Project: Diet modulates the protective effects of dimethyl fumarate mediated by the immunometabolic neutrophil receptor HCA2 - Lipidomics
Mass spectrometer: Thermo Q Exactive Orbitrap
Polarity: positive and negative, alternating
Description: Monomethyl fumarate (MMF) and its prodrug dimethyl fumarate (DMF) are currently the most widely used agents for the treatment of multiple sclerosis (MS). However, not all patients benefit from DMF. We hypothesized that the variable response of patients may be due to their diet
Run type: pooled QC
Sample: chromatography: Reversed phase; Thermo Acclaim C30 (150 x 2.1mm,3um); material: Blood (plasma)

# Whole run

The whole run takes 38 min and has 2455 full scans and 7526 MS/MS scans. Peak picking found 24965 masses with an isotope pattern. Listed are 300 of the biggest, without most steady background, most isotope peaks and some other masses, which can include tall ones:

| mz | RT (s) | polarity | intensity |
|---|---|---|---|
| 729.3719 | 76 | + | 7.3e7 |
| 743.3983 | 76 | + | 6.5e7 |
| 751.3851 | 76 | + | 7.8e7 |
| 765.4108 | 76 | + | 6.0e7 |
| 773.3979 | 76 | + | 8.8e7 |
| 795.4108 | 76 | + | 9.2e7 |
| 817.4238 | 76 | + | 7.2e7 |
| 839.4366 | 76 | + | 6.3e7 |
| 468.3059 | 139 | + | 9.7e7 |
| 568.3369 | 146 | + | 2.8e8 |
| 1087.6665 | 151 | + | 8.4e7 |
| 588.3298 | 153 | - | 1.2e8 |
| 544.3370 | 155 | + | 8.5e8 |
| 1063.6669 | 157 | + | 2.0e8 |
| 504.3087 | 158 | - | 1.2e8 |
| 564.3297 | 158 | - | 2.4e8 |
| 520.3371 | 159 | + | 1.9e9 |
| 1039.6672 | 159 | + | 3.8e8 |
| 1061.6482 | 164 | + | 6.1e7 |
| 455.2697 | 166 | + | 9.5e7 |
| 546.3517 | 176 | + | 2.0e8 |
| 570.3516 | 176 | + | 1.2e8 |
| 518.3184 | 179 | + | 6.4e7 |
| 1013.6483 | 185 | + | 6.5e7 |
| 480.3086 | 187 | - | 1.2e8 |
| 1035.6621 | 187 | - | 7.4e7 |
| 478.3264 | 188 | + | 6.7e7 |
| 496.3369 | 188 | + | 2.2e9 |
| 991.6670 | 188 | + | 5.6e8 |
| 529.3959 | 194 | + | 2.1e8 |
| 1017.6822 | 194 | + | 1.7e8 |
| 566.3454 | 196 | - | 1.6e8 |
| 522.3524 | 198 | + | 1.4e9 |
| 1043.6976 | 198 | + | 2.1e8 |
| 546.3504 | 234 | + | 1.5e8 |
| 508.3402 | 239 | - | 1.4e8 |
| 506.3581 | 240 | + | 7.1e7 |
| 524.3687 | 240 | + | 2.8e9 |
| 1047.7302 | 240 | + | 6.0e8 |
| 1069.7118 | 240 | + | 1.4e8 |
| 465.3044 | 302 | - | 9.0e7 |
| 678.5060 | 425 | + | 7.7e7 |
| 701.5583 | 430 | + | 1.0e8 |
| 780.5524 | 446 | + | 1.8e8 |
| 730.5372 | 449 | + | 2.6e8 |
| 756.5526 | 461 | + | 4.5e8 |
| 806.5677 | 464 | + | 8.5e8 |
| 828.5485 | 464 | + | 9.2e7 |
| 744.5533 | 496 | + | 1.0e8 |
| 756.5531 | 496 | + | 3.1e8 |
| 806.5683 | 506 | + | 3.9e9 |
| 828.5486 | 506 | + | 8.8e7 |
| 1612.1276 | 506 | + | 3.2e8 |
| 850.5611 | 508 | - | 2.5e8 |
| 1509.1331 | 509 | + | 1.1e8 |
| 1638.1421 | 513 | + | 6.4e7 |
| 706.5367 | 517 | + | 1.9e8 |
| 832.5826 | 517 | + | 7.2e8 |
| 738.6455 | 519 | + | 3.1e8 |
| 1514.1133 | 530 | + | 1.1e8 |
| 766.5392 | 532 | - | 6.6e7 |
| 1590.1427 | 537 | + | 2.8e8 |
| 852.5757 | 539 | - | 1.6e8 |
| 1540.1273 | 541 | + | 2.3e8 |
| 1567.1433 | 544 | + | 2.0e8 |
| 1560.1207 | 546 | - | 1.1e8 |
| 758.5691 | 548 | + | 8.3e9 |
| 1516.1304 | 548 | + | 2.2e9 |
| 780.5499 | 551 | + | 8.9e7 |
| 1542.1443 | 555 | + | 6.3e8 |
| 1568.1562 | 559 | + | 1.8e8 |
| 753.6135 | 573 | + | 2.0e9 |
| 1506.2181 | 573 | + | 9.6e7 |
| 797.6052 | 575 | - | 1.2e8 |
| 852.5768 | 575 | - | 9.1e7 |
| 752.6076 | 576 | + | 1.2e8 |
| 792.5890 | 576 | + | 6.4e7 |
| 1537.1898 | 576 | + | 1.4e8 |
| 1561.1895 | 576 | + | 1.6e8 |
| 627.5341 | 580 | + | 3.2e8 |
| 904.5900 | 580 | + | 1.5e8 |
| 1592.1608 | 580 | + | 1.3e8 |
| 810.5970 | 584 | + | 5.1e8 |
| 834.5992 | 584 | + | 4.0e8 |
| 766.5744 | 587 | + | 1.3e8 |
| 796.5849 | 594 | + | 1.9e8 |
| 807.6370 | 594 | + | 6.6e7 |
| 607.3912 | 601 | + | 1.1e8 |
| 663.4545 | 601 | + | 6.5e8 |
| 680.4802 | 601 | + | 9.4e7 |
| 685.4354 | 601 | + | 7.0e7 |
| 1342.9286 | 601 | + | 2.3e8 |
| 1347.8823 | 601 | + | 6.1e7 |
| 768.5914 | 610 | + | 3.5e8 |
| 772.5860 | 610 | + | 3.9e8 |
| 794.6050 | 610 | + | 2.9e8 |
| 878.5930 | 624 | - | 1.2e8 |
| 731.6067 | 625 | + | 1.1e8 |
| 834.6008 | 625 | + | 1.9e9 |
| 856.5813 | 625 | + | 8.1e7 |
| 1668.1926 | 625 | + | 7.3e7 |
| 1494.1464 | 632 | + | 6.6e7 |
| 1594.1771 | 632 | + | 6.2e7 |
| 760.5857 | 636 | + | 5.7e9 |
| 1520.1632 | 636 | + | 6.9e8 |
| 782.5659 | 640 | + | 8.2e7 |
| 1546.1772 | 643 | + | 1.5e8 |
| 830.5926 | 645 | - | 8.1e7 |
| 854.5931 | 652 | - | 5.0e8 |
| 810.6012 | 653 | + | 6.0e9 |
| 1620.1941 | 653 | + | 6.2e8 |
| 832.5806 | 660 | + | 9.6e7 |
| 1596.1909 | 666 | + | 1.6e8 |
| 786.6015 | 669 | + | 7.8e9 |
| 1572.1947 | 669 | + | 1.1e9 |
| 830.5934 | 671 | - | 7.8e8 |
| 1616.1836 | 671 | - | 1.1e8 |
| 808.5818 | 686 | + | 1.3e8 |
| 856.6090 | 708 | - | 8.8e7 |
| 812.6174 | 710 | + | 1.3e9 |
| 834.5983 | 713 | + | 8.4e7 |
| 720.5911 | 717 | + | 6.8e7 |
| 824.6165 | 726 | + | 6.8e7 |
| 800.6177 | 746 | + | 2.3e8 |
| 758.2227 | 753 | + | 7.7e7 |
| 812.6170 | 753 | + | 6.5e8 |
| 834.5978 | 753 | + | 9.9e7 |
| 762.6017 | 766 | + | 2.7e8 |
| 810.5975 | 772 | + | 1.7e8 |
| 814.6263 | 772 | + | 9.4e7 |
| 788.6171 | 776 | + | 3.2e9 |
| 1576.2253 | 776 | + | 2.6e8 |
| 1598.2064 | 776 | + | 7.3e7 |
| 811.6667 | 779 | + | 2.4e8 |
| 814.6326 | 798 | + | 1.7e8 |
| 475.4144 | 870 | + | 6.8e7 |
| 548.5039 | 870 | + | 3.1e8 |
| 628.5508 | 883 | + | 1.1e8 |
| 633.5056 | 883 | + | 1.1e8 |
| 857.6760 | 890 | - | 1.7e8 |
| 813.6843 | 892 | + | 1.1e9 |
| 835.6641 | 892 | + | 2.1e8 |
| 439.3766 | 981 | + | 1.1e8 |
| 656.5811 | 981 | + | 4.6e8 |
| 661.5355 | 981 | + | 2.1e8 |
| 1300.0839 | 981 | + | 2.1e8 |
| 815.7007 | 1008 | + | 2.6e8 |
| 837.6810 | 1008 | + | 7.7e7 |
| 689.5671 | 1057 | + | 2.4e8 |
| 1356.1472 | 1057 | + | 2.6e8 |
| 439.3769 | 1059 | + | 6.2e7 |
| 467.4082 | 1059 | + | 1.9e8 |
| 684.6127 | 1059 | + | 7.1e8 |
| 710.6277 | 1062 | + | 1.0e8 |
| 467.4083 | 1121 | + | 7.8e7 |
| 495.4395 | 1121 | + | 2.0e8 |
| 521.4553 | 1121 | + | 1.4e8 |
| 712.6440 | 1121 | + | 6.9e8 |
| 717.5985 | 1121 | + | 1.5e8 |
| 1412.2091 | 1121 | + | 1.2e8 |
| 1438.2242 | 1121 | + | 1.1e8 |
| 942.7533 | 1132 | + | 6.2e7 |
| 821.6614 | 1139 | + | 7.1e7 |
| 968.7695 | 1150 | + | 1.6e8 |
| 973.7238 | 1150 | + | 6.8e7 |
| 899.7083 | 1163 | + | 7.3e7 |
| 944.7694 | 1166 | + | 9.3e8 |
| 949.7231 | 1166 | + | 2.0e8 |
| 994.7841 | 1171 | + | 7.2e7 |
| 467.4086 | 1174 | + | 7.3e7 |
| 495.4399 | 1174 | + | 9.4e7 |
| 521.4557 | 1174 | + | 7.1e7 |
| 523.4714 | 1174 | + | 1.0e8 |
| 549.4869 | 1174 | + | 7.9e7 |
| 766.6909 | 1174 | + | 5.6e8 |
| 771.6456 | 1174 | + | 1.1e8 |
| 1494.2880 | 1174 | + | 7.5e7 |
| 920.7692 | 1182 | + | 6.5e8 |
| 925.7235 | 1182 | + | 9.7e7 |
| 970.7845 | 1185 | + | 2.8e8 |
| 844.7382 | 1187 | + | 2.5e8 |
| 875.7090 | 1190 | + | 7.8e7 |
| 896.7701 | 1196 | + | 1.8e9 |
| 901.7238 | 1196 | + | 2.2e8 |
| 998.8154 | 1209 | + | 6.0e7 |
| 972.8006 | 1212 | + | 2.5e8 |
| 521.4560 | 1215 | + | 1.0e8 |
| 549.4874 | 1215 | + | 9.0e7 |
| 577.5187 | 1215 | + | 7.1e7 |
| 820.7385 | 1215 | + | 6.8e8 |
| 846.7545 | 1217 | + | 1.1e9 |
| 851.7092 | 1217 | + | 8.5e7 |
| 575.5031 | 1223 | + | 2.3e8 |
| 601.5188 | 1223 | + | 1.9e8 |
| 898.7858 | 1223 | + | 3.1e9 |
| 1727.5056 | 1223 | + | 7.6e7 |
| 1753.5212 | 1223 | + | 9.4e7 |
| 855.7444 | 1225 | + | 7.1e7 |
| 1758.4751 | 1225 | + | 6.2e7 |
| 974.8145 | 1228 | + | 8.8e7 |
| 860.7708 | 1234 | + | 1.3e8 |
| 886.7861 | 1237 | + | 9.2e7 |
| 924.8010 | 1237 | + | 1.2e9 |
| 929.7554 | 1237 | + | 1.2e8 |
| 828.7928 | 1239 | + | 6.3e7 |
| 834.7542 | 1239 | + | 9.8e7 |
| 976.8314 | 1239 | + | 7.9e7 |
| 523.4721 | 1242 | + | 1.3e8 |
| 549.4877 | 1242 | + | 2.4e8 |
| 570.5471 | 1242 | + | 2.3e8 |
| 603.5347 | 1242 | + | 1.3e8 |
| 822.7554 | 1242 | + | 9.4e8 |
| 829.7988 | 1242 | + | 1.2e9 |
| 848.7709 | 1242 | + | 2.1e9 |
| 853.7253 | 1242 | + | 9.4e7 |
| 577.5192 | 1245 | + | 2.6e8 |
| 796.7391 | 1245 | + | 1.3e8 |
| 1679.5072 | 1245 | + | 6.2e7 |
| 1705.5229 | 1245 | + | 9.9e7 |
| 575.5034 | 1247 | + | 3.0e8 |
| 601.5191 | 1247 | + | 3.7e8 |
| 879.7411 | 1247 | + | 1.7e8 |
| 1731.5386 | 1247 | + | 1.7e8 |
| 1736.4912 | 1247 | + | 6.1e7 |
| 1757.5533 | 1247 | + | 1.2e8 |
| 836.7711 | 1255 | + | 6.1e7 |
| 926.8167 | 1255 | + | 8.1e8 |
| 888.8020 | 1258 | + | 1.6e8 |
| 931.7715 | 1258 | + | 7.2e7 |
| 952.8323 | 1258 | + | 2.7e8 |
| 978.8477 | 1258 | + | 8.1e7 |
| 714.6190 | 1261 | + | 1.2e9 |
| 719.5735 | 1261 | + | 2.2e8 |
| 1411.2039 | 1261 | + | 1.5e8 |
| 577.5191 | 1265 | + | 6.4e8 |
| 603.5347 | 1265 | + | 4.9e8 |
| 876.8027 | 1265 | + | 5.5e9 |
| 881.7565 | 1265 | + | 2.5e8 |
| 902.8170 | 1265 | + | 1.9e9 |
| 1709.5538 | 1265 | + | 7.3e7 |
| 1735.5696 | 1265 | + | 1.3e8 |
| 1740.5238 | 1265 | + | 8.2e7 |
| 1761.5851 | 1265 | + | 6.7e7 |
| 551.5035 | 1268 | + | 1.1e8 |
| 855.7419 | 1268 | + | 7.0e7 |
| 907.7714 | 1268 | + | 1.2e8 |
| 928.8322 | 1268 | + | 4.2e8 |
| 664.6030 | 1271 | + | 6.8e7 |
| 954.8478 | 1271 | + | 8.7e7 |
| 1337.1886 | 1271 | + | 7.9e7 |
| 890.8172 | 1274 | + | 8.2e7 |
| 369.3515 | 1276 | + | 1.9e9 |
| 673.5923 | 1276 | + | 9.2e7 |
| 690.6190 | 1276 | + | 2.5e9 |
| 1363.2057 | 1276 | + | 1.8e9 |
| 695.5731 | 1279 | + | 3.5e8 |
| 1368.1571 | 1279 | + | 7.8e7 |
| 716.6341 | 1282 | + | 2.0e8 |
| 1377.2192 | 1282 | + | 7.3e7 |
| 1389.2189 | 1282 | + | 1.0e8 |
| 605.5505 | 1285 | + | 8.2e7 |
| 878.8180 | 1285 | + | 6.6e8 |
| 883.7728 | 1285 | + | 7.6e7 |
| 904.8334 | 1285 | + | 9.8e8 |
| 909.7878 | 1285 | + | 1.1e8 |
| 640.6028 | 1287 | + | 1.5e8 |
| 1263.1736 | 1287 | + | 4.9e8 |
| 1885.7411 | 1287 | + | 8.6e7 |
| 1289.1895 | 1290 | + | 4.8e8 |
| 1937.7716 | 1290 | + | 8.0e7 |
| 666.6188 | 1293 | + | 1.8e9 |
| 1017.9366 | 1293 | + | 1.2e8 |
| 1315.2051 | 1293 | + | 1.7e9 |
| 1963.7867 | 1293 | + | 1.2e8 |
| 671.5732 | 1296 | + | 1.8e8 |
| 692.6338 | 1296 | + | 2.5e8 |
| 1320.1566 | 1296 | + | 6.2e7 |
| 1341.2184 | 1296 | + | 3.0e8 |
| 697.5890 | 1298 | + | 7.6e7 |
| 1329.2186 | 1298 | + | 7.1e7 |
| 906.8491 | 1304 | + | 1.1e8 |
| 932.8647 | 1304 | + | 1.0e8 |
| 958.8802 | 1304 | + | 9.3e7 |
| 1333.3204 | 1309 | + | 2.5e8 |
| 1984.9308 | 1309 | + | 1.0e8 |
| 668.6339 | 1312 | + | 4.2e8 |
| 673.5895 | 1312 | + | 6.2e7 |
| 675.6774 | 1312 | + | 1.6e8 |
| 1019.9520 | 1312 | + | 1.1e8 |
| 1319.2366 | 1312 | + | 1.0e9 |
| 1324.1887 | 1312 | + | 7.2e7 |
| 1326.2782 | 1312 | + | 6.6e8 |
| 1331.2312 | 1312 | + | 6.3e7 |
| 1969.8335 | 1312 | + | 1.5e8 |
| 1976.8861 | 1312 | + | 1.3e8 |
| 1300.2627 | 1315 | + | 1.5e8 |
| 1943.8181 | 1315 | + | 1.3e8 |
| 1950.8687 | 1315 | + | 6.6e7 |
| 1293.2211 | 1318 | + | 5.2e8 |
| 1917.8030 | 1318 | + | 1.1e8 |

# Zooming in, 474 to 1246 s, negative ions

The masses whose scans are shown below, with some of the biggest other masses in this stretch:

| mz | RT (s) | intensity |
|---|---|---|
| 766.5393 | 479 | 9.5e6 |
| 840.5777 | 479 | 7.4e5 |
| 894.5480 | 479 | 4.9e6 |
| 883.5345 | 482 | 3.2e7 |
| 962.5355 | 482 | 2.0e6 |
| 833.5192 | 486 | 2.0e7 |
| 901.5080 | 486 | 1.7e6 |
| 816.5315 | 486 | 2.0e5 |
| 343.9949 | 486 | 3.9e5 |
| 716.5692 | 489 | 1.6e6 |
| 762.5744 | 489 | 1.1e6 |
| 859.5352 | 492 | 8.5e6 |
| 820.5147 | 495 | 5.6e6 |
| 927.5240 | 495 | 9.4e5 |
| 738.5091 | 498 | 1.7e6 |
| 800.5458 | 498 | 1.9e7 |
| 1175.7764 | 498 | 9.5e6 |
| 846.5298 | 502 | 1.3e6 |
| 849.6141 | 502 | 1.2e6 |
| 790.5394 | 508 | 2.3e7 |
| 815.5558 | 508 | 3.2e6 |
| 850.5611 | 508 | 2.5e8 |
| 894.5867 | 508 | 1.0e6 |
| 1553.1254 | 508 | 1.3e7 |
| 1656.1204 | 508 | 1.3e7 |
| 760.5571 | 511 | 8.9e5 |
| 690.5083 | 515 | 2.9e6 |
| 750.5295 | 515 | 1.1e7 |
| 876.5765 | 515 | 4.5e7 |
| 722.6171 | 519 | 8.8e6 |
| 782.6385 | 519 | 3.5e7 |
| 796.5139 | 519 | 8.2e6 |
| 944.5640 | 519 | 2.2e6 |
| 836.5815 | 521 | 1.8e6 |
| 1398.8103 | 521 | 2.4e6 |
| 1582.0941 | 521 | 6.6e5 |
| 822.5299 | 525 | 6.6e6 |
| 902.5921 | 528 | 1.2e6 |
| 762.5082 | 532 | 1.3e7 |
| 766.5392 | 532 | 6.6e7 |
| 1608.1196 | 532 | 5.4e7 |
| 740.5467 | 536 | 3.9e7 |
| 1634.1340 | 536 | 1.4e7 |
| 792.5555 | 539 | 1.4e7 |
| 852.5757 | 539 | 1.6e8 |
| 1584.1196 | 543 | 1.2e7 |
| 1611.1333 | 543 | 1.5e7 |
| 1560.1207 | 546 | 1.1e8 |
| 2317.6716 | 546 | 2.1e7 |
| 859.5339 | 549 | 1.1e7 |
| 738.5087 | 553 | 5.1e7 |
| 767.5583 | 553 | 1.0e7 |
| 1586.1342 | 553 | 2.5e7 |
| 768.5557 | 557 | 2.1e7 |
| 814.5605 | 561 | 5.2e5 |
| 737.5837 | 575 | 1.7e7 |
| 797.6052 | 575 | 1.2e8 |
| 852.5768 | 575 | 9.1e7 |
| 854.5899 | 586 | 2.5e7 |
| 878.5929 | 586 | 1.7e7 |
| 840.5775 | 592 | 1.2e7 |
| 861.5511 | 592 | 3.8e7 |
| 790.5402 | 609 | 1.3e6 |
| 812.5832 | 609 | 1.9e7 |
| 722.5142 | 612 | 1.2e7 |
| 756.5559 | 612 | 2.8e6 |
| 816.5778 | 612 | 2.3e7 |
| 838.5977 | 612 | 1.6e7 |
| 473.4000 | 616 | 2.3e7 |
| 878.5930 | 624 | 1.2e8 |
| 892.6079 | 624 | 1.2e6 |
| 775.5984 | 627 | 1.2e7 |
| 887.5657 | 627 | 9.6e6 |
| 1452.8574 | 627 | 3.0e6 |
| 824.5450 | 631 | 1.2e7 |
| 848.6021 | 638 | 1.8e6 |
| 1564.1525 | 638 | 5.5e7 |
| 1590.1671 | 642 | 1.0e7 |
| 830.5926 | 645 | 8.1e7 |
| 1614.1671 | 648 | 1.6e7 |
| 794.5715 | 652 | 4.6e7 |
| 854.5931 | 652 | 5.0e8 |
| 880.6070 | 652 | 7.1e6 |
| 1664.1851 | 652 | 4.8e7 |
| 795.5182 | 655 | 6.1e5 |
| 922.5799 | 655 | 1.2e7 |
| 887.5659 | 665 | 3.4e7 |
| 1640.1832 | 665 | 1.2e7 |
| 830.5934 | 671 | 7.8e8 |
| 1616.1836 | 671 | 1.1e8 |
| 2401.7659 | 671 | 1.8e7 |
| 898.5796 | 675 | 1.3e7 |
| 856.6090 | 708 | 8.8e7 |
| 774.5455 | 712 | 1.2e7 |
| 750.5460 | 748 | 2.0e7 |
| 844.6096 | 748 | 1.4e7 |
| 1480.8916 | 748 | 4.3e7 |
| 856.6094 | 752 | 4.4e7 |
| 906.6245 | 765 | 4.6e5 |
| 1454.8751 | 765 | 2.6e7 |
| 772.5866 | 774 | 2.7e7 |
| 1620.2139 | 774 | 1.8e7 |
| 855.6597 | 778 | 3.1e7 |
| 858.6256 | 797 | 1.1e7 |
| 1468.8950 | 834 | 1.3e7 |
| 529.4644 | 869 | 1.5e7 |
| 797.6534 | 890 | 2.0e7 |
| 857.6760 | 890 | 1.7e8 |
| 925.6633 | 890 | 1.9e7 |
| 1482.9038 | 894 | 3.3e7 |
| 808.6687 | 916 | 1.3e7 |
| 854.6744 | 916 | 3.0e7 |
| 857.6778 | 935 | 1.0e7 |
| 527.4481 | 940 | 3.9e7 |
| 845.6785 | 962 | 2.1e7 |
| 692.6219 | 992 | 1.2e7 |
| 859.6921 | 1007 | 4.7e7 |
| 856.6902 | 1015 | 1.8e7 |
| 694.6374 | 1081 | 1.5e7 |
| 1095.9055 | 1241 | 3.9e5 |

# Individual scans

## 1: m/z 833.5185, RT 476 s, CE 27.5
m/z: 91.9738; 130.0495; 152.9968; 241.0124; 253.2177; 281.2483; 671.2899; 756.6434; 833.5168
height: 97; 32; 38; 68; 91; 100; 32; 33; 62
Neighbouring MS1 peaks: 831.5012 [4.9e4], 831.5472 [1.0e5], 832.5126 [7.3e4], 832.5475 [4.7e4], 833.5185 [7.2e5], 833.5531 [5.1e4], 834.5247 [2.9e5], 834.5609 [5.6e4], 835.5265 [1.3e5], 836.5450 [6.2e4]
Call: Fragments are those of a phosphatidylinositol. Mass fits PI 16:1_18:1, C43H79O13P, as [M-H]-.
Annotated peaks:
- 833.5168 C43H78O13P- (precursor)
- 281.2483 C18H33O2-
- 253.2177 C16H29O2-
- 241.0124 C6H10O8P-
- 152.9968 C3H6O5P-

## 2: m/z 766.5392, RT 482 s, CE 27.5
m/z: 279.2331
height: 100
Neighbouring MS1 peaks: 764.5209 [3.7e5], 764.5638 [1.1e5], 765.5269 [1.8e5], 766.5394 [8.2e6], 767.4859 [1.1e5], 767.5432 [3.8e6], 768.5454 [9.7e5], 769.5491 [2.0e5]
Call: Ion C43H77NO8P-, likely [M-H]- of C43H78NO8P; structure open. Likely class: Glycerophospholipids.
Structure candidates, most likely first:
- CCCCCC=CCC=CCCCCCCCC(=O)OCC(COP(=O)(O)OCCN(C)C)OC(=O)CCCCCCCC=CCC=CCCCCC as [M-H]-, p=0.20
- CCCCCC=CCC=CCCCCCCCC(=O)OCC(OC(=O)CCCCCCCC=CCC=CCCCCC)OP(=O)(O)OCC[N+](C)(C)C as [M-H]-, p=0.04
- none of these, p=0.76
Annotated peaks:
- 279.2331 C18H31O2-

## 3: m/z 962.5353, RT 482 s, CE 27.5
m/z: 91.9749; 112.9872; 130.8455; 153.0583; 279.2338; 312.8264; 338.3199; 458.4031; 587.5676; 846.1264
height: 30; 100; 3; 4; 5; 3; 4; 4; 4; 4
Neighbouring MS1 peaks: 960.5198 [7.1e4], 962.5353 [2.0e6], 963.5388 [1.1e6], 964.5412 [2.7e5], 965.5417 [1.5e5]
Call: Ion formula probably C49H82NNaO14P-. Another ion of the same compound would help confirm this.
Annotated peaks:
- 458.4031 C30H52NO2-
- 279.2338 C18H31O2-
- 112.9872 C2H2NaO4-

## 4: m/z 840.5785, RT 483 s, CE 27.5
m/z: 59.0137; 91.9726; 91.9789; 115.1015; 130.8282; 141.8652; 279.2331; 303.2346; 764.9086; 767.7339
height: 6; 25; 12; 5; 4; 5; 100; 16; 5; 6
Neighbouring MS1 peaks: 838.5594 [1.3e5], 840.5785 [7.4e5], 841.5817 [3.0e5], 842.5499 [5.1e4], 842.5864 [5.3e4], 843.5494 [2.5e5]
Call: Ion formula probably C46H83NO10P-. A better scan would help confirm this.
Annotated peaks:
- 303.2346 C20H31O2-
- 279.2331 C18H31O2-
- 59.0137 C2H3O2-

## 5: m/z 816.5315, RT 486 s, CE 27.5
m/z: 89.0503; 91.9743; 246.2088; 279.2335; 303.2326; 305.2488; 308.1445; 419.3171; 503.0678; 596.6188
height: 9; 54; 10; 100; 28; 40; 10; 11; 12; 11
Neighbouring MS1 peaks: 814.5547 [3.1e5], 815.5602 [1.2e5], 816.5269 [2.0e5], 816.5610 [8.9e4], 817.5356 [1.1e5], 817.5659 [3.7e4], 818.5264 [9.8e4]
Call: Ion C44H80ClNO8P-, likely [M+Cl]- of C44H80NO8P; structure open.
Annotated peaks:
- 596.6188 C42H78N-
- 419.3171 C26H43O4-
- 305.2488 C20H33O2-
- 303.2326 C20H31O2-
- 279.2335 C18H31O2-
- 246.2088 C13H28NO3-

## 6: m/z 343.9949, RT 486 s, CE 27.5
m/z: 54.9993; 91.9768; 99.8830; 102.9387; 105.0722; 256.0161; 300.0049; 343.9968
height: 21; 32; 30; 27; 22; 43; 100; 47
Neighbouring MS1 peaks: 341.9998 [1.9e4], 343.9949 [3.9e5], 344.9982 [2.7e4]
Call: Ion formula probably C14H6ClF3NO4-. A better scan would help confirm this.
Structure candidates for C14H7ClF3NO4 [M-H]-, most likely first:
- C=C(C#CC1(C(F)(F)F)OC(=O)Nc2ccc(Cl)cc21)C(=O)O (in silico), p=0.09
- O=C(O)C=CC#CC1(C(F)(F)F)OC(=O)Nc2ccc(Cl)cc21 (in silico), p=0.05
- none of these, p=0.86
Annotated peaks:
- 343.9968 C14H6ClF3NO4- (precursor)
- 300.0049 C13H6ClF3NO2- loss of CO2
- 256.0161 C12H6ClF3N- loss of C2O4

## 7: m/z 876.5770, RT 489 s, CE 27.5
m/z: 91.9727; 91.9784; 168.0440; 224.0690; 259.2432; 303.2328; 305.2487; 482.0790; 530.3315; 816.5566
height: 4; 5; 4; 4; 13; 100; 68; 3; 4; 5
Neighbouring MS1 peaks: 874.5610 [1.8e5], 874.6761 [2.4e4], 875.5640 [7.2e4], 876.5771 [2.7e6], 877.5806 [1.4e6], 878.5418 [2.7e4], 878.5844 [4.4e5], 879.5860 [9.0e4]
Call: Lipid: PC 20:3_20:4 (C48H82NO8P, [M+HCOO]-). Chain lengths come from the fragments; sn-positions and double-bond positions are open.
Annotated peaks:
- 816.5566 C47H79NO8P- loss of C2H4O2
- 305.2487 C20H33O2-
- 303.2328 C20H31O2-
- 259.2432 C19H31-
- 168.0440 C4H11NO4P-

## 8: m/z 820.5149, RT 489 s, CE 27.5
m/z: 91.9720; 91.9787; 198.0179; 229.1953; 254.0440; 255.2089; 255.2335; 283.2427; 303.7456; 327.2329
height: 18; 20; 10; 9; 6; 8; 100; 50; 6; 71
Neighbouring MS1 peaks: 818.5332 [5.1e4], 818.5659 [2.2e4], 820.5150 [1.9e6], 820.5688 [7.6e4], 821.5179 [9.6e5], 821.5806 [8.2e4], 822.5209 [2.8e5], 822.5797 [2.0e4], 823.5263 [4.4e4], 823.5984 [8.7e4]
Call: Ion C45H75NO10P-, likely [M-H]- of C45H76NO10P; structure open.
Annotated peaks:
- 283.2427 C21H31-
- 255.2335 C16H31O2-
- 254.0440 C7H13NO7P-
- 198.0179 C4H9NO6P-

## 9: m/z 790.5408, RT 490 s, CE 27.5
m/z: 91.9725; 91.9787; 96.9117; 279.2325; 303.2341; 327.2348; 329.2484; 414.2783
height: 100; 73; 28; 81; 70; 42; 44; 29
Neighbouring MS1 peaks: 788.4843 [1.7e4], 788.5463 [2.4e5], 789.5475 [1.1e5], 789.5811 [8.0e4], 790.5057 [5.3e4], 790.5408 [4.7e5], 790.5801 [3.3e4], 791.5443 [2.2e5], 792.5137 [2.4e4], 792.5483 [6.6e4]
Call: Ion formula C45H77NO8P-; adduct and structure open. Likely class: Glycerophospholipids.
Annotated peaks:
- 414.2783 C22H41NO4P-
- 329.2484 C22H33O2-
- 327.2348 C22H31O2-
- 303.2341 C20H31O2-
- 279.2325 C18H31O2-

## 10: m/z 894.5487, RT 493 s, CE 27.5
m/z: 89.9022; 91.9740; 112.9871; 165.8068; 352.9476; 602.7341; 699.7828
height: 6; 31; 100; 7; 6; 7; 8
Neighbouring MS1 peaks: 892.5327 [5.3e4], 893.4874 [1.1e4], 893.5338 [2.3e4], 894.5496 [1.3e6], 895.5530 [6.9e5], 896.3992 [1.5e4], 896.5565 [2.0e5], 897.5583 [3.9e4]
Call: Ion formula probably C48H81NO12P-. A better scan would help confirm this.

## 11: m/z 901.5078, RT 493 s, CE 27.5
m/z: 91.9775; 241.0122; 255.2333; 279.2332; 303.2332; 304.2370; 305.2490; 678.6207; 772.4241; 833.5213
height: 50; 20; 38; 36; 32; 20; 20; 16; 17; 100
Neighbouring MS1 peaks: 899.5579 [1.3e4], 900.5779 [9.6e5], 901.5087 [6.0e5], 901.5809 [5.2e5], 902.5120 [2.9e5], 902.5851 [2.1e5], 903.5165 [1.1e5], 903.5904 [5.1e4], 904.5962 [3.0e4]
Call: This mass peaks at the same time as that of scan 1, and together they fit one molecule, C43H79O13P, as [M-H]- there and [M-H+HCOONa]- here. Without that clue: Ion formula probably C46H78O15P-.
Annotated peaks:
- 305.2490 C20H33O2-
- 303.2332 C20H31O2-
- 279.2332 C18H31O2-
- 255.2333 C16H31O2-
- 241.0122 C6H10O8P-

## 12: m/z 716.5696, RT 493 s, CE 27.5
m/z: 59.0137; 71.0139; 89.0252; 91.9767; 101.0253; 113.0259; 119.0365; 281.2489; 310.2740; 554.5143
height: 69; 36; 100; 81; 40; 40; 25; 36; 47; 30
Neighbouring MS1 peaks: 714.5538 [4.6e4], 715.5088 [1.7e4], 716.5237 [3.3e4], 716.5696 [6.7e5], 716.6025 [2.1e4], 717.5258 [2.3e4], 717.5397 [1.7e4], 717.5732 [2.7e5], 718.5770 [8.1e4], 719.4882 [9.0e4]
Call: Likely the lipid HexCer 34:0;O3 (C40H79NO9, [M-H]-).
Annotated peaks:
- 554.5143 C34H68NO4- loss of C6H10O5
- 310.2740 C19H36NO2-
- 281.2489 C18H33O2-
- 119.0365 C4H7O4-
- 113.0259 C5H5O3-
- 101.0253 C4H5O3-
- 89.0252 C3H5O3-
- 71.0139 C3H3O2-
- 59.0137 C2H3O2-

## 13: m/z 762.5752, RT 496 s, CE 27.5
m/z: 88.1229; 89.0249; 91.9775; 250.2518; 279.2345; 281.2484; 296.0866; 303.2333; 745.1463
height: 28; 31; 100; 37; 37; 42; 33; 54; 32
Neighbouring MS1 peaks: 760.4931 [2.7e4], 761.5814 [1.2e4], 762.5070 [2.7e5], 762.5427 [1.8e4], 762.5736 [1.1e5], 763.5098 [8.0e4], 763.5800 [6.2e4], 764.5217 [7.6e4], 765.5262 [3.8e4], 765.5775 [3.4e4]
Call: Comes out with scan 12, and together they fit one molecule, C40H79NO9, as [M-H]- there and [M+HCOO]- here. So this ion is probably C41H80NO11-.

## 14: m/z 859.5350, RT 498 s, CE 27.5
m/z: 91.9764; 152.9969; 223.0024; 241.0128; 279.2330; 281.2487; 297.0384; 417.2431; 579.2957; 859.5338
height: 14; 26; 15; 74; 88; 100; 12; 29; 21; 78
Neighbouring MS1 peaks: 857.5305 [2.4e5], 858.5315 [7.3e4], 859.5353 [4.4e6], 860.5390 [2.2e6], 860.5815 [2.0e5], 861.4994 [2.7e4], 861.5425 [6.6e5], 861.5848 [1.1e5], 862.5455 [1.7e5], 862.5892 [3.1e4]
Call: The fragments point to phosphatidylinositol: PI 18:1_18:2, C45H81O13P, [M-H]-.
Annotated peaks:
- 859.5338 C45H80O13P- (precursor)
- 579.2957 C27H48O11P-
- 297.0384 C9H14O9P-
- 281.2487 C18H33O2-
- 279.2330 C18H31O2-
- 241.0128 C6H10O8P-
- 223.0024 C6H8O7P-
- 152.9969 C3H6O5P-

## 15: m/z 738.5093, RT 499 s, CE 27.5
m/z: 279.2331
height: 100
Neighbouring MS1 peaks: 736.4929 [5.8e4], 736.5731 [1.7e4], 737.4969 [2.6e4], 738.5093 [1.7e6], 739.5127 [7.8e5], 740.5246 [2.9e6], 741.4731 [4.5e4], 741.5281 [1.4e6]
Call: phosphatidylethanolamine; PE 18:2_18:2; C41H74NO8P; [M-H]-.
Annotated peaks:
- 279.2331 C18H31O2-

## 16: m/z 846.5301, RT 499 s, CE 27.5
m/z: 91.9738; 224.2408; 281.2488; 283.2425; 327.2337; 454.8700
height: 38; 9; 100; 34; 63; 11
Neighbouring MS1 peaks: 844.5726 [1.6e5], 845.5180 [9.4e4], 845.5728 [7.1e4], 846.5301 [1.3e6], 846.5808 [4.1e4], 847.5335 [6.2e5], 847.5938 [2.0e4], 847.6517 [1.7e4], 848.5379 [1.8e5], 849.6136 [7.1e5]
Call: Likely the lipid PC 38:8 (C46H76NO8P, [M+HCOO]-).
Annotated peaks:
- 283.2425 C21H31-
- 281.2488 C18H33O2-

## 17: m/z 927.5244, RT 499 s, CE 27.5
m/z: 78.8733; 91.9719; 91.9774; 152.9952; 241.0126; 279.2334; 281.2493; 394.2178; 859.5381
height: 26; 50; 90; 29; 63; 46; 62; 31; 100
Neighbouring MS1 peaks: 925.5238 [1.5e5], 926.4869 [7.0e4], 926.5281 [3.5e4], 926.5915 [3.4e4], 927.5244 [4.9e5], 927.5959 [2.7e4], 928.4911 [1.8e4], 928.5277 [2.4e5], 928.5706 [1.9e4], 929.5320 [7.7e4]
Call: Appears at about the same time as scan 14, and the two masses fit one molecule, C45H81O13P, as [M-H]- there and [M-H+HCOONa]- here. Likely the lipid PI 36:3 (C45H81O13P, [M-H+HCOONa]-). Another ion of the same compound would help confirm this.
Annotated peaks:
- 394.2178 C25H30O4-•
- 281.2493 C18H33O2-

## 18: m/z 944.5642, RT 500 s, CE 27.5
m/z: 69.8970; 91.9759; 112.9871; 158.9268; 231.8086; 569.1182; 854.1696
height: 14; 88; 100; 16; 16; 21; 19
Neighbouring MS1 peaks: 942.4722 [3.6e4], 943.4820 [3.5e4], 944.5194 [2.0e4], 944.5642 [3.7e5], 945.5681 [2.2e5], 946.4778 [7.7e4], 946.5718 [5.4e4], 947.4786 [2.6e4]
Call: Elutes with scan 7, and together they fit one molecule, C48H82NO8P, as [M+HCOO]- there and [M+HCOO+HCOONa]- here. The ion is then C50H84NNaO12P-.
Annotated peaks:
- 112.9871 C2H2NaO4-

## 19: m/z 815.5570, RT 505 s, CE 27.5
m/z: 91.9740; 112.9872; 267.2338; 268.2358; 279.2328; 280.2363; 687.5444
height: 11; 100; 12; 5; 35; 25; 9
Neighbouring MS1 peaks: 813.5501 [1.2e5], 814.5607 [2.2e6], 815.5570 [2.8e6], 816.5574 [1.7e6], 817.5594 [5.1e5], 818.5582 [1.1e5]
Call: Ion formula probably C44H81NO10P-. What was isolated is the M+1 isotope of that ion.

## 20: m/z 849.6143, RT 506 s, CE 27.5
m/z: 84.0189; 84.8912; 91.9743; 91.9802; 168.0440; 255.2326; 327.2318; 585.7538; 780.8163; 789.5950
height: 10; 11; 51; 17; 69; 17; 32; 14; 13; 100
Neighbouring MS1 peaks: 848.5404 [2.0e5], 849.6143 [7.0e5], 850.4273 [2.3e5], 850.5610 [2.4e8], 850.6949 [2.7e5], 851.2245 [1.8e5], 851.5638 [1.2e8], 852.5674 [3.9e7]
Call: A weak lead: SM 42:6;O2, C47H85N2O6P, [M+HCOO]-. A better scan would help confirm this.
Annotated peaks:
- 789.5950 C46H82N2O6P- loss of C2H4O2
- 255.2326 C16H31O2-
- 168.0440 C4H11NO4P-

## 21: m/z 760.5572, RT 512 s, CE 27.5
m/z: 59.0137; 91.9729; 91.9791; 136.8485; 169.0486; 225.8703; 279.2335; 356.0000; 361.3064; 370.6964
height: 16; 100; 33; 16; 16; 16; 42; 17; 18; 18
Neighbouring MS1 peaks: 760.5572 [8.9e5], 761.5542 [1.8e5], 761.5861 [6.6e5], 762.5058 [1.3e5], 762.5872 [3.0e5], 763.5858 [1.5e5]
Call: Ion formula C41H78NO11-; adduct and structure open. Another ion of the same compound would help confirm this. Much of the strong signal is not assigned to this ion.

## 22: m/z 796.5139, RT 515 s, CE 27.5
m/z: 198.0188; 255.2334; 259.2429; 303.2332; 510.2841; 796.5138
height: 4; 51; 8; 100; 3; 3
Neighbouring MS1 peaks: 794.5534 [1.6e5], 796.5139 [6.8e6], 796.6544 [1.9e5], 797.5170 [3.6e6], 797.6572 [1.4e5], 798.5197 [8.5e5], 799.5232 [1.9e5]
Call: Ion C43H75NO10P-, likely [M-H]- of C43H76NO10P; structure open.
Annotated peaks:
- 796.5138 C43H75NO10P- (precursor)
- 303.2332 C20H31O2-
- 259.2429 C19H31-
- 255.2334 C16H31O2-

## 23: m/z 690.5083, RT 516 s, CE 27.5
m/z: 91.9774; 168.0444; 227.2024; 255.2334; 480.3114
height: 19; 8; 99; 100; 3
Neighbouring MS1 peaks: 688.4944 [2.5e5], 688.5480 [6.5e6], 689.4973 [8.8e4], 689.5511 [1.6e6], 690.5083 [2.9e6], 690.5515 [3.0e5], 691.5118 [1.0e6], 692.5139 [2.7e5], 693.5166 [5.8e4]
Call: Ion C37H73NO8P-, likely [M-H]- of C37H74NO8P; structure open.
Annotated peaks:
- 255.2334 C16H31O2-
- 227.2024 C14H27O2-
- 168.0444 C4H11NO4P-

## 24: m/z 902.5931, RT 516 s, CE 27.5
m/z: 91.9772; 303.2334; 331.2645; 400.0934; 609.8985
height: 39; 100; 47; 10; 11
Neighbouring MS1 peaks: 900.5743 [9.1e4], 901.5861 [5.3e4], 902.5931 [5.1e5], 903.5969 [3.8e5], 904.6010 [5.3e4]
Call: Likely the lipid PC 42:8 (C50H84NO8P, [M+HCOO]-).
Annotated peaks:
- 331.2645 C22H35O2-
- 303.2334 C20H31O2-

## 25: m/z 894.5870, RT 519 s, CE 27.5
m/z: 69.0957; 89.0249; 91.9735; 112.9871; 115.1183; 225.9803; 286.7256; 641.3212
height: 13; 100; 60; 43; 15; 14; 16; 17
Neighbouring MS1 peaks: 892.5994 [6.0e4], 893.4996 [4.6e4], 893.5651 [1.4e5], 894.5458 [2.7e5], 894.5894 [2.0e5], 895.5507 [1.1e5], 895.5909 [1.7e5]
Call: Ion formula probably C49H85NO11P-. Another ion of the same compound would help confirm this. The spectrum may be mixed.

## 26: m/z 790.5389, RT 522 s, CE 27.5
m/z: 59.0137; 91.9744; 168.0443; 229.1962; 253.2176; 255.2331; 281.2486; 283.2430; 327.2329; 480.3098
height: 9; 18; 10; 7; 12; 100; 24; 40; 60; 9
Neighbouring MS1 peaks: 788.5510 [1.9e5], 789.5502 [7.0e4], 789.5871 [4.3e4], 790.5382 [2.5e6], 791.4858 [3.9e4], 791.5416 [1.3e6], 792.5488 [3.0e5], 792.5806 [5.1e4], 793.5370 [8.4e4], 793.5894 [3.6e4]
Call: Ion C45H77NO8P-, likely [M-H]- of C45H78NO8P; structure open. A better scan would help confirm this.
Structure candidates for C45H78NO8P [M-H]-, most likely first:
- PE-NMe2(16:0/22:6(4Z,7Z,10Z,13Z,16Z,19Z)), CCC=CCC=CCC=CCC=CCC=CCC=CCCC(=O)OC(COC(=O)CCCCCCCCCCCCCCC)COP(=O)(O)OCCN(C)C, p=0.20
- PE-NMe2(22:6(4Z,7Z,10Z,13Z,16Z,19Z)/16:0), CCC=CCC=CCC=CCC=CCC=CCC=CCCC(=O)OCC(COP(=O)(O)OCCN(C)C)OC(=O)CCCCCCCCCCCCCCC, p=0.15
- none of these, p=0.65
Annotated peaks:
- 480.3098 C23H47NO7P-
- 283.2430 C21H31-
- 281.2486 C18H33O2-
- 255.2331 C16H31O2-
- 253.2176 C16H29O2-
- 229.1962 C17H25-
- 168.0443 C4H11NO4P-
- 59.0137 C2H3O2-

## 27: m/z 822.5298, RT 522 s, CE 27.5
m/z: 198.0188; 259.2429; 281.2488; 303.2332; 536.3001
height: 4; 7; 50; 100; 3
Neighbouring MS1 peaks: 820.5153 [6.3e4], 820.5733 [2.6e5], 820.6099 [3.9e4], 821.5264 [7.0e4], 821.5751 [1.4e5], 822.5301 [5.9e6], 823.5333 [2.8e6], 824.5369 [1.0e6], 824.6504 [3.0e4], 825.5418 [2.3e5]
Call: Likely the lipid PS 39:5 (C45H78NO10P, [M-H]-).
Annotated peaks:
- 303.2332 C20H31O2-
- 281.2488 C18H33O2-
- 259.2429 C19H31-

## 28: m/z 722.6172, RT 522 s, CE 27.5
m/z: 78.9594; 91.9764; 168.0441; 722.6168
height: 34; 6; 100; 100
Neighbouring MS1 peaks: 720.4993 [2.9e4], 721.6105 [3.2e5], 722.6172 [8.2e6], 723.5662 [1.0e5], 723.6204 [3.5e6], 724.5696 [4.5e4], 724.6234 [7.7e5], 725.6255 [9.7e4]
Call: Candidate ion formulas, none certain: C39H85N3O6P-, score 0.25. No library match.

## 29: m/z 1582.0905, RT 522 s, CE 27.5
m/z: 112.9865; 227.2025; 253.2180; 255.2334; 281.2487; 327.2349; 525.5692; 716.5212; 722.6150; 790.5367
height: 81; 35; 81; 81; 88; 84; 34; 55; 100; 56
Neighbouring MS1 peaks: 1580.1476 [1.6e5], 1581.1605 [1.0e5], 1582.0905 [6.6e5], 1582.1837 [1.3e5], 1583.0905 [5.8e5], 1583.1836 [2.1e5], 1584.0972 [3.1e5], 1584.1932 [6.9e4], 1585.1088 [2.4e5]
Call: Ion formula C90H155N2O16P2-; adduct and structure open. Another ion of the same compound would help confirm this. Much of the strong signal is not assigned to this ion.

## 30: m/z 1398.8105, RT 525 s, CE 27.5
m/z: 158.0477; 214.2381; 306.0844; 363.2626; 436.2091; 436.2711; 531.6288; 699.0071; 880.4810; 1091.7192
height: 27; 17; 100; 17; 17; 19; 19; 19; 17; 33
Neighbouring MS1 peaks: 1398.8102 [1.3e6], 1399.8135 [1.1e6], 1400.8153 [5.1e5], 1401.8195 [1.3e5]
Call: Ion formula probably C67H120N3O27-.
Annotated peaks:
- 880.4810 C38H74NO21-
- 306.0844 C11H16NO9-

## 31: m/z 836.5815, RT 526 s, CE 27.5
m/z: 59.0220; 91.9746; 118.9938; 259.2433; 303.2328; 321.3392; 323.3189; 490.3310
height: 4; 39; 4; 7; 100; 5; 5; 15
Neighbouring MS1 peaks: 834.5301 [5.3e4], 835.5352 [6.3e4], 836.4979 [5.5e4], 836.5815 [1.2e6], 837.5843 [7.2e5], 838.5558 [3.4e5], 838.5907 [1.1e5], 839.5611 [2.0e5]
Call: Ion C47H83NO9P-, likely [M+HCOO]- of C46H82NO7P; structure open.
Annotated peaks:
- 490.3310 C25H49NO6P-
- 303.2328 C20H31O2-
- 259.2433 C19H31-

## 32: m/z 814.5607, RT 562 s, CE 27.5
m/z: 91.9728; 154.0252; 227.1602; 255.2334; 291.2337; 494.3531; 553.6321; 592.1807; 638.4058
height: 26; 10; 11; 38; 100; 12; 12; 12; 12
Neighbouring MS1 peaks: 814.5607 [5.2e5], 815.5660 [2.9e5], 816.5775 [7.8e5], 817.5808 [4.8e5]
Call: Ion formula C44H81NO10P-; adduct and structure open. Likely class: Glycerophospholipids.
Annotated peaks:
- 638.4058 C31H61NO10P- loss of C13H20
- 494.3531 C28H48NO6-
- 291.2337 C19H31O2-
- 255.2334 C16H31O2-

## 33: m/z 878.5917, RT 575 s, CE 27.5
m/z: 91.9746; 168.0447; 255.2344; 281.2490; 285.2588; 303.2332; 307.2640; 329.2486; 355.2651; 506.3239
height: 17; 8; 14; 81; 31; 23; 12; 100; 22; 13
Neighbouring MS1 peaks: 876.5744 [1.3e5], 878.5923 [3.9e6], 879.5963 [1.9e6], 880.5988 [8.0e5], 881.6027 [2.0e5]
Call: Ion C49H85NO10P-, likely [M+HCOO]- of C48H84NO8P; structure open. Likely class: Glycerophospholipids.
Annotated peaks:
- 506.3239 C25H49NO7P-
- 329.2486 C22H33O2-
- 307.2640 C20H35O2-
- 303.2332 C20H31O2-
- 285.2588 C21H33-
- 281.2490 C18H33O2-
- 255.2344 C16H31O2-
- 168.0447 C4H11NO4P-

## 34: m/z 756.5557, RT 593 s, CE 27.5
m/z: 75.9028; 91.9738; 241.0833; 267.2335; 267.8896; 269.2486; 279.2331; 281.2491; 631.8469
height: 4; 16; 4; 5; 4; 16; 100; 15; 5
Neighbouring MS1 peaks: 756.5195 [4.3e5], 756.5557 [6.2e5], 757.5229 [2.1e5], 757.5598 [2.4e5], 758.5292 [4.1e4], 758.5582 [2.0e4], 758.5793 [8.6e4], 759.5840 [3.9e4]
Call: Ion formula C42H79NO8P-; adduct and structure open. Likely class: Glycerophospholipids.
Annotated peaks:
- 281.2491 C18H33O2-
- 279.2331 C18H31O2-
- 269.2486 C17H33O2-
- 267.2335 C17H31O2-

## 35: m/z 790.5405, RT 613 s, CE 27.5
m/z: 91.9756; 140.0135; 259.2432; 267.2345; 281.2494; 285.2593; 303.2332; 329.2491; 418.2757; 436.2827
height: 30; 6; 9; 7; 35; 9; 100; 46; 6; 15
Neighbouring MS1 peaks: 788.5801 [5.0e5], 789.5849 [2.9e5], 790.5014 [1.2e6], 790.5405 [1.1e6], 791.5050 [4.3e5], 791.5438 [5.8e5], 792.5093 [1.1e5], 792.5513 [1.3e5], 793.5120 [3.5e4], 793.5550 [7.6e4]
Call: Ion C45H77NO8P-, likely [M-H]- of C45H78NO8P; structure open. Likely class: Glycerophospholipids.
Annotated peaks:
- 436.2827 C21H43NO6P-
- 329.2491 C22H33O2-
- 303.2332 C20H31O2-
- 285.2593 C21H33-
- 281.2494 C18H33O2-
- 267.2345 C17H31O2-
- 259.2432 C19H31-

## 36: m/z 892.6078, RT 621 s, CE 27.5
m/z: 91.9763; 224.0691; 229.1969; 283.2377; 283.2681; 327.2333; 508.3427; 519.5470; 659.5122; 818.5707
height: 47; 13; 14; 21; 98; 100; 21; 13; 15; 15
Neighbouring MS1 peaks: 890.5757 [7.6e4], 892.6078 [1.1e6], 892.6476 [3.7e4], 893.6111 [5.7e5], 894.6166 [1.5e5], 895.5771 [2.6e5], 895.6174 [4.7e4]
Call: The fragments point to phosphatidylcholine: PC 18:0_22:6, C48H84NO8P, [M+CH3COO]-.
Annotated peaks:
- 818.5707 C47H81NO8P- loss of C3H6O2
- 229.1969 C17H25-
- 224.0691 C7H15NO5P-

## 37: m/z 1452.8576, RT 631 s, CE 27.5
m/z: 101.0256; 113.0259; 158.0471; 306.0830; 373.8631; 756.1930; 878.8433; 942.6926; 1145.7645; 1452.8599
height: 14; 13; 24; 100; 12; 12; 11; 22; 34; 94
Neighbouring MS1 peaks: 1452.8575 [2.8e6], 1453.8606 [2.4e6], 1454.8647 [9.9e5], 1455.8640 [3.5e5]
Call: Small ions: 113.0259 C5H5O3-, 101.0256 C4H5O3-. No formula scored well. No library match.

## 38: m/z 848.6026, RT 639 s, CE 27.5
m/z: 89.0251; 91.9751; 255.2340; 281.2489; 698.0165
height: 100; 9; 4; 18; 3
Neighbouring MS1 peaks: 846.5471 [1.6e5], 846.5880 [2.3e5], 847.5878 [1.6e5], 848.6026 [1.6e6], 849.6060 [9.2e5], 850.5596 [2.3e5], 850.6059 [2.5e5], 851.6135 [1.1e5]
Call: Ion formula C45H87NO11P-; adduct and structure open. Another ion of the same compound would help confirm this.
Annotated peaks:
- 281.2489 C18H33O2-
- 255.2340 C16H31O2-
- 89.0251 C3H5O3-

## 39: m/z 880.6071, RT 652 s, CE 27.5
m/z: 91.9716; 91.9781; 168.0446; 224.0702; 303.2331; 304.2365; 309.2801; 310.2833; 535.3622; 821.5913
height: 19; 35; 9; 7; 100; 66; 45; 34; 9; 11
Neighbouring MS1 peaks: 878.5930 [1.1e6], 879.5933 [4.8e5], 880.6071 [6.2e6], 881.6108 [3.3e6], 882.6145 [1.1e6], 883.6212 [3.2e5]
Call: Ion C49H87NO10P-, likely [M+HCOO]- of C48H86NO8P; structure open. Likely class: Glycerophospholipids.
Annotated peaks:
- 821.5913 C47H84NO8P-•
- 535.3622 C31H51O7-
- 309.2801 C20H37O2-
- 303.2331 C20H31O2-
- 224.0702 C7H15NO5P-
- 168.0446 C4H11NO4P-

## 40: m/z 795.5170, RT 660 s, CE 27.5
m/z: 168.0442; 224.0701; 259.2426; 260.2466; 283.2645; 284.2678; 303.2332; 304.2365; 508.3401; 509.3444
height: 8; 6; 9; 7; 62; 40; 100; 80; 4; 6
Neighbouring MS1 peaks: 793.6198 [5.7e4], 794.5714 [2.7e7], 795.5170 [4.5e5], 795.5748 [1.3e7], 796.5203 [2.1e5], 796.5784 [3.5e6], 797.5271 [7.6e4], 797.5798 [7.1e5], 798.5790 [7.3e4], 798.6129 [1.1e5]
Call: Ion C44H76O10P-, likely [M-H]- of C44H77O10P; structure open. Likely class: Glycerophospholipids.
Annotated peaks:
- 509.3444 C29H50O5P-
- 303.2332 C20H31O2-
- 283.2645 C18H35O2-
- 259.2426 C19H31-

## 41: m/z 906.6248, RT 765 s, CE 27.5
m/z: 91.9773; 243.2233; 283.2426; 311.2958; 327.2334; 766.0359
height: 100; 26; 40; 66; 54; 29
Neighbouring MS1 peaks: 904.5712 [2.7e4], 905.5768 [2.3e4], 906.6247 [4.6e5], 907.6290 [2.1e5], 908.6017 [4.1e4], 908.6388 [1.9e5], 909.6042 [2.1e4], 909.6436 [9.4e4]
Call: Ion formula probably C51H89NO10P-.
Annotated peaks:
- 311.2958 C20H39O2-
- 283.2426 C21H31-

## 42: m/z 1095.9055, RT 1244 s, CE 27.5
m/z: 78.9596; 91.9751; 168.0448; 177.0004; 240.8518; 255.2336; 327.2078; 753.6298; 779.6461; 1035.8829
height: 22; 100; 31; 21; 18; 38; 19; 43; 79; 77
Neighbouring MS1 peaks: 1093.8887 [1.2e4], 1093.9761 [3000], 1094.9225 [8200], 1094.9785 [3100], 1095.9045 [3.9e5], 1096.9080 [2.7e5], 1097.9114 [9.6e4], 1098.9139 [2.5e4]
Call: Losses from the precursor: C2H4O2 to 1035.8829. No formula scored well. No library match.

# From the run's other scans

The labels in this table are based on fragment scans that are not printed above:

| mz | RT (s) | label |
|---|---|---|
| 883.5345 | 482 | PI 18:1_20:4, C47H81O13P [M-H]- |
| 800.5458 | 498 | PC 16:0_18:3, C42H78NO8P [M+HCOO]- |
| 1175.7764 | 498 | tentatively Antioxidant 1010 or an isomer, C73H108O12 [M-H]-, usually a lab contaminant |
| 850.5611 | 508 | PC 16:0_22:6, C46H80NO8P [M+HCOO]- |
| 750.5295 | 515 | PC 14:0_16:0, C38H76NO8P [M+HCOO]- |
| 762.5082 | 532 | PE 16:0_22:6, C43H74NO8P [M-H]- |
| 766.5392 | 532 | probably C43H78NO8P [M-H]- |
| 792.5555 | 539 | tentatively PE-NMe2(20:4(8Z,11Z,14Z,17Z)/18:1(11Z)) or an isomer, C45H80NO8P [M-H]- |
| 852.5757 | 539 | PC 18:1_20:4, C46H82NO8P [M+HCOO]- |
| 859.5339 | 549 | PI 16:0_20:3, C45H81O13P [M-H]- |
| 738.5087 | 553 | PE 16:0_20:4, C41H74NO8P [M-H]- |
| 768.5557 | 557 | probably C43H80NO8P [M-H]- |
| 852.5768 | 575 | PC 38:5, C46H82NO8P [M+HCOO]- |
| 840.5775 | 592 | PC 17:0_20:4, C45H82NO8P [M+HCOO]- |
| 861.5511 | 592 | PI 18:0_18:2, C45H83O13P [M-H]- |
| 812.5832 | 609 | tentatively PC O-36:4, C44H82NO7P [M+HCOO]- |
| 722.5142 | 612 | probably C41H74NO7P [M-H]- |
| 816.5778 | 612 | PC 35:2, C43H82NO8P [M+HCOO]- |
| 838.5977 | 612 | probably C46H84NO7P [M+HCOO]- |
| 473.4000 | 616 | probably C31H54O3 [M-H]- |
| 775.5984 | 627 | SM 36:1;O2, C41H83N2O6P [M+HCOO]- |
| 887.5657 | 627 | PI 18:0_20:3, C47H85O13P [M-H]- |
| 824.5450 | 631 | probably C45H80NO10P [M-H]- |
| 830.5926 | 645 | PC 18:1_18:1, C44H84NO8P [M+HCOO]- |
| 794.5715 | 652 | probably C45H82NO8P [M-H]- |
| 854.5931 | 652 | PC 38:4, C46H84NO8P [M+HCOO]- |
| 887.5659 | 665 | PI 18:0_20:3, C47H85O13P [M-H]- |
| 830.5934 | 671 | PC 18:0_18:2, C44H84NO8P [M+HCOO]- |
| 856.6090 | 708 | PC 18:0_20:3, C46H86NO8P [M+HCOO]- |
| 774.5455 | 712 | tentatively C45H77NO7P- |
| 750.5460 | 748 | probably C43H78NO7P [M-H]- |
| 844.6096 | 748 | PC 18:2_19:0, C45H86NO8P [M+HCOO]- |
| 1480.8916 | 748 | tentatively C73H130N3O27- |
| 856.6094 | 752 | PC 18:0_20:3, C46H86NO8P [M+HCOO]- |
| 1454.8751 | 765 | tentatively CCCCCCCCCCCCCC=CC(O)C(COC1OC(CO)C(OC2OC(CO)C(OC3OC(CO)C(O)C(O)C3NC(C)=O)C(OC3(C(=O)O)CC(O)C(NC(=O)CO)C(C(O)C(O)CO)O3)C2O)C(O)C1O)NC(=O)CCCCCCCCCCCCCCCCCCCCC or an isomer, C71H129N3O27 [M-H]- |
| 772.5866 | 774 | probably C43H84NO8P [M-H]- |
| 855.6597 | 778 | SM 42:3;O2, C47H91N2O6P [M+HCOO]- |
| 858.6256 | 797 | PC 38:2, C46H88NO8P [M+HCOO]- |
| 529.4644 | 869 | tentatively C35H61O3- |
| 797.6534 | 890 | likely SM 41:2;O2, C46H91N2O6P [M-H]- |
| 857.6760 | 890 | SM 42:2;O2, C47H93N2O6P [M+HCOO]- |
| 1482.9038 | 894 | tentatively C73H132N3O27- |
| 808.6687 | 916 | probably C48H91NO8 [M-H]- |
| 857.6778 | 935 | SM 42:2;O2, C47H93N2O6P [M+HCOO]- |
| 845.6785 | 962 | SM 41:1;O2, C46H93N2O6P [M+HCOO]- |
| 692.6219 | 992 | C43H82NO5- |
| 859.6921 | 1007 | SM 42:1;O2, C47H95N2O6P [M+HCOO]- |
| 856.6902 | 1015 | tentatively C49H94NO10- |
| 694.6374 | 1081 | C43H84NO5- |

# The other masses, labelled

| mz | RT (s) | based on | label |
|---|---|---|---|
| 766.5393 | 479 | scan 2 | probably C43H78NO8P [M-H]- |
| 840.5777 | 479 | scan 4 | tentatively C46H83NO10P- |
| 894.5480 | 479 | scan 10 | tentatively C48H81NO12P- |
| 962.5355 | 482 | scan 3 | tentatively C49H82NNaO14P- |
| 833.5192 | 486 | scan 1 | PI 16:1_18:1, C43H79O13P [M-H]- |
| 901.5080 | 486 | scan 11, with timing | tentatively C46H78O15P-, though it may just be [M-H+HCOONa]- of the molecule that gives 833.5192 (PI 16:1_18:1) |
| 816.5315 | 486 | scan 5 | probably C44H80NO8P [M+Cl]- |
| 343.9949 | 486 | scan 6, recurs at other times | tentatively C14H6ClF3NO4- (perhaps background, or a peak's tail) |
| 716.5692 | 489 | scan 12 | likely HexCer 34:0;O3, C40H79NO9 [M-H]- |
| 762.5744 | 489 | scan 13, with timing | probably [M+HCOO]- of the molecule that gives 716.5692 (likely HexCer 34:0;O3) |
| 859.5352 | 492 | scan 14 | PI 18:1_18:2, C45H81O13P [M-H]- |
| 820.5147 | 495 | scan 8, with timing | probably C45H76NO10P [M-H]-, though it may just be [M-H+CH3COONa]- of the molecule that gives 738.5091 (PE 18:2_18:2) |
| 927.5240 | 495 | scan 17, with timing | probably [M-H+HCOONa]- of the molecule that gives 859.5352 (PI 18:1_18:2) |
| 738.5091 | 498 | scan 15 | PE 18:2_18:2, C41H74NO8P [M-H]- |
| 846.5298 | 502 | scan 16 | likely PC 38:8, C46H76NO8P [M+HCOO]- |
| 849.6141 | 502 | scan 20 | tentatively SM 42:6;O2, C47H85N2O6P [M+HCOO]- |
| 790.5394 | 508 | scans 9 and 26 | probably C45H78NO8P [M-H]- |
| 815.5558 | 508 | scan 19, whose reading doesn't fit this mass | not assigned |
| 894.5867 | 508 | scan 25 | tentatively C49H85NO11P- (the spectrum may be mixed) |
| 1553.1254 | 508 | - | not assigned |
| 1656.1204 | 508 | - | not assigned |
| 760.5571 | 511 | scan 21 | probably C41H78NO11- (the spectrum may be mixed) |
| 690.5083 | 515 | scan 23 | probably C37H74NO8P [M-H]- |
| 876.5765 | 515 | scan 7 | PC 20:3_20:4, C48H82NO8P [M+HCOO]- |
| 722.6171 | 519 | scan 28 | not assigned |
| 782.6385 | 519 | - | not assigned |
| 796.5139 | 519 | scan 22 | probably C43H76NO10P [M-H]- |
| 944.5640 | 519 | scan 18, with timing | probably [M+HCOO+HCOONa]- of the molecule that gives 876.5765 (PC 20:3_20:4) |
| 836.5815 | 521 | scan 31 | probably C46H82NO7P [M+HCOO]- |
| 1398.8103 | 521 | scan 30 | tentatively C67H120N3O27- |
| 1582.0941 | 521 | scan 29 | probably C90H155N2O16P2- (the spectrum may be mixed) |
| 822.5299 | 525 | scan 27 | likely PS 39:5, C45H78NO10P [M-H]- |
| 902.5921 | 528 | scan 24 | likely PC 42:8, C50H84NO8P [M+HCOO]- |
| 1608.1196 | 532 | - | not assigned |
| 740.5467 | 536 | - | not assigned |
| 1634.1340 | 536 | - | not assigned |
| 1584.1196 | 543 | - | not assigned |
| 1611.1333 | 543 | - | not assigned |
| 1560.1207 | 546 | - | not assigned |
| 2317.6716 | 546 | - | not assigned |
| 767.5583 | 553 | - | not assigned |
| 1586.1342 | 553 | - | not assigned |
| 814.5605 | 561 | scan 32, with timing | probably [M+HCOO]- of the molecule that gives 768.5557 (C43H80NO8P) |
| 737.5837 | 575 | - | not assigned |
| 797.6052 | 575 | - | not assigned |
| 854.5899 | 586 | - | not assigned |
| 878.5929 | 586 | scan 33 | probably C48H84NO8P [M+HCOO]- |
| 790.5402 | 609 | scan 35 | probably C45H78NO8P [M-H]- |
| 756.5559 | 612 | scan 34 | C42H79NO8P- |
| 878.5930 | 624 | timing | probably [M+HCOO]- of the molecule that gives 892.6079 (PC 18:0_22:6) |
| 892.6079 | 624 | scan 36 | PC 18:0_22:6, C48H84NO8P [M+CH3COO]- |
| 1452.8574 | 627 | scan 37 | not assigned |
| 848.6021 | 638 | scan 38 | probably C45H87NO11P- |
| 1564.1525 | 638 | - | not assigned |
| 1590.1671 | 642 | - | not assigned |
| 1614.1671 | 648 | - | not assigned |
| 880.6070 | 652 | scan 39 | probably C48H86NO8P [M+HCOO]- |
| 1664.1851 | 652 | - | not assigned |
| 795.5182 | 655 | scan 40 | probably C44H77O10P [M-H]- |
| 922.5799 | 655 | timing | probably [M+HCOO+HCOONa]- of the molecule that gives 854.5931 (PC 38:4) |
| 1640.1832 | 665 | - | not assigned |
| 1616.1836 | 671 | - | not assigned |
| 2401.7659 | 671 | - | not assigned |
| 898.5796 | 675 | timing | probably [M+HCOO+HCOONa]- of the molecule that gives 830.5934 (PC 18:0_18:2) |
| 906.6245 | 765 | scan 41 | tentatively C51H89NO10P- |
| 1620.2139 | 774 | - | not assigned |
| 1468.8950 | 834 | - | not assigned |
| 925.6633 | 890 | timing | probably [M+HCOO+HCOONa]- of the molecule that gives 857.6760 (SM 42:2;O2) |
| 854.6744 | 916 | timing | probably [M+HCOO]- of the molecule that gives 808.6687 (C48H91NO8) |
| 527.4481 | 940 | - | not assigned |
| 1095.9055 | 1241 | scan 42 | not assigned |

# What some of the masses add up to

- At 489 s, 2 masses probably come from one molecule, likely HexCer 34:0;O3 (C40H79NO9): 716.5692 [M-H]- and 762.5744 [M+HCOO]-.
- At 492 s, 2 masses probably come from one molecule, PI 18:1_18:2 (C45H81O13P): 859.5352 [M-H]- and 927.5240 [M-H+HCOONa]-.
- At 515 s, 2 masses probably come from one molecule, PC 20:3_20:4 (C48H82NO8P): 876.5765 [M+HCOO]- and 944.5640 [M+HCOO+HCOONa]-.
- At 557 s, 2 masses probably come from one molecule, C43H80NO8P: 768.5557 [M-H]- and 814.5605 [M+HCOO]-.
- At 624 s, 2 masses probably come from one molecule, PC 18:0_22:6 (C48H84NO8P): 892.6079 [M+CH3COO]- and 878.5930 [M+HCOO]-.
- At 652 s, 2 masses probably come from one molecule, PC 38:4 (C46H84NO8P): 854.5931 [M+HCOO]- and 922.5799 [M+HCOO+HCOONa]-.
- At 671 s, 2 masses probably come from one molecule, PC 18:0_18:2 (C44H84NO8P): 830.5934 [M+HCOO]- and 898.5796 [M+HCOO+HCOONa]-.
- At 890 s, 2 masses probably come from one molecule, SM 42:2;O2 (C47H93N2O6P): 857.6760 [M+HCOO]- and 925.6633 [M+HCOO+HCOONa]-.
- At 916 s, 2 masses probably come from one molecule, C48H91NO8: 808.6687 [M-H]- and 854.6744 [M+HCOO]-.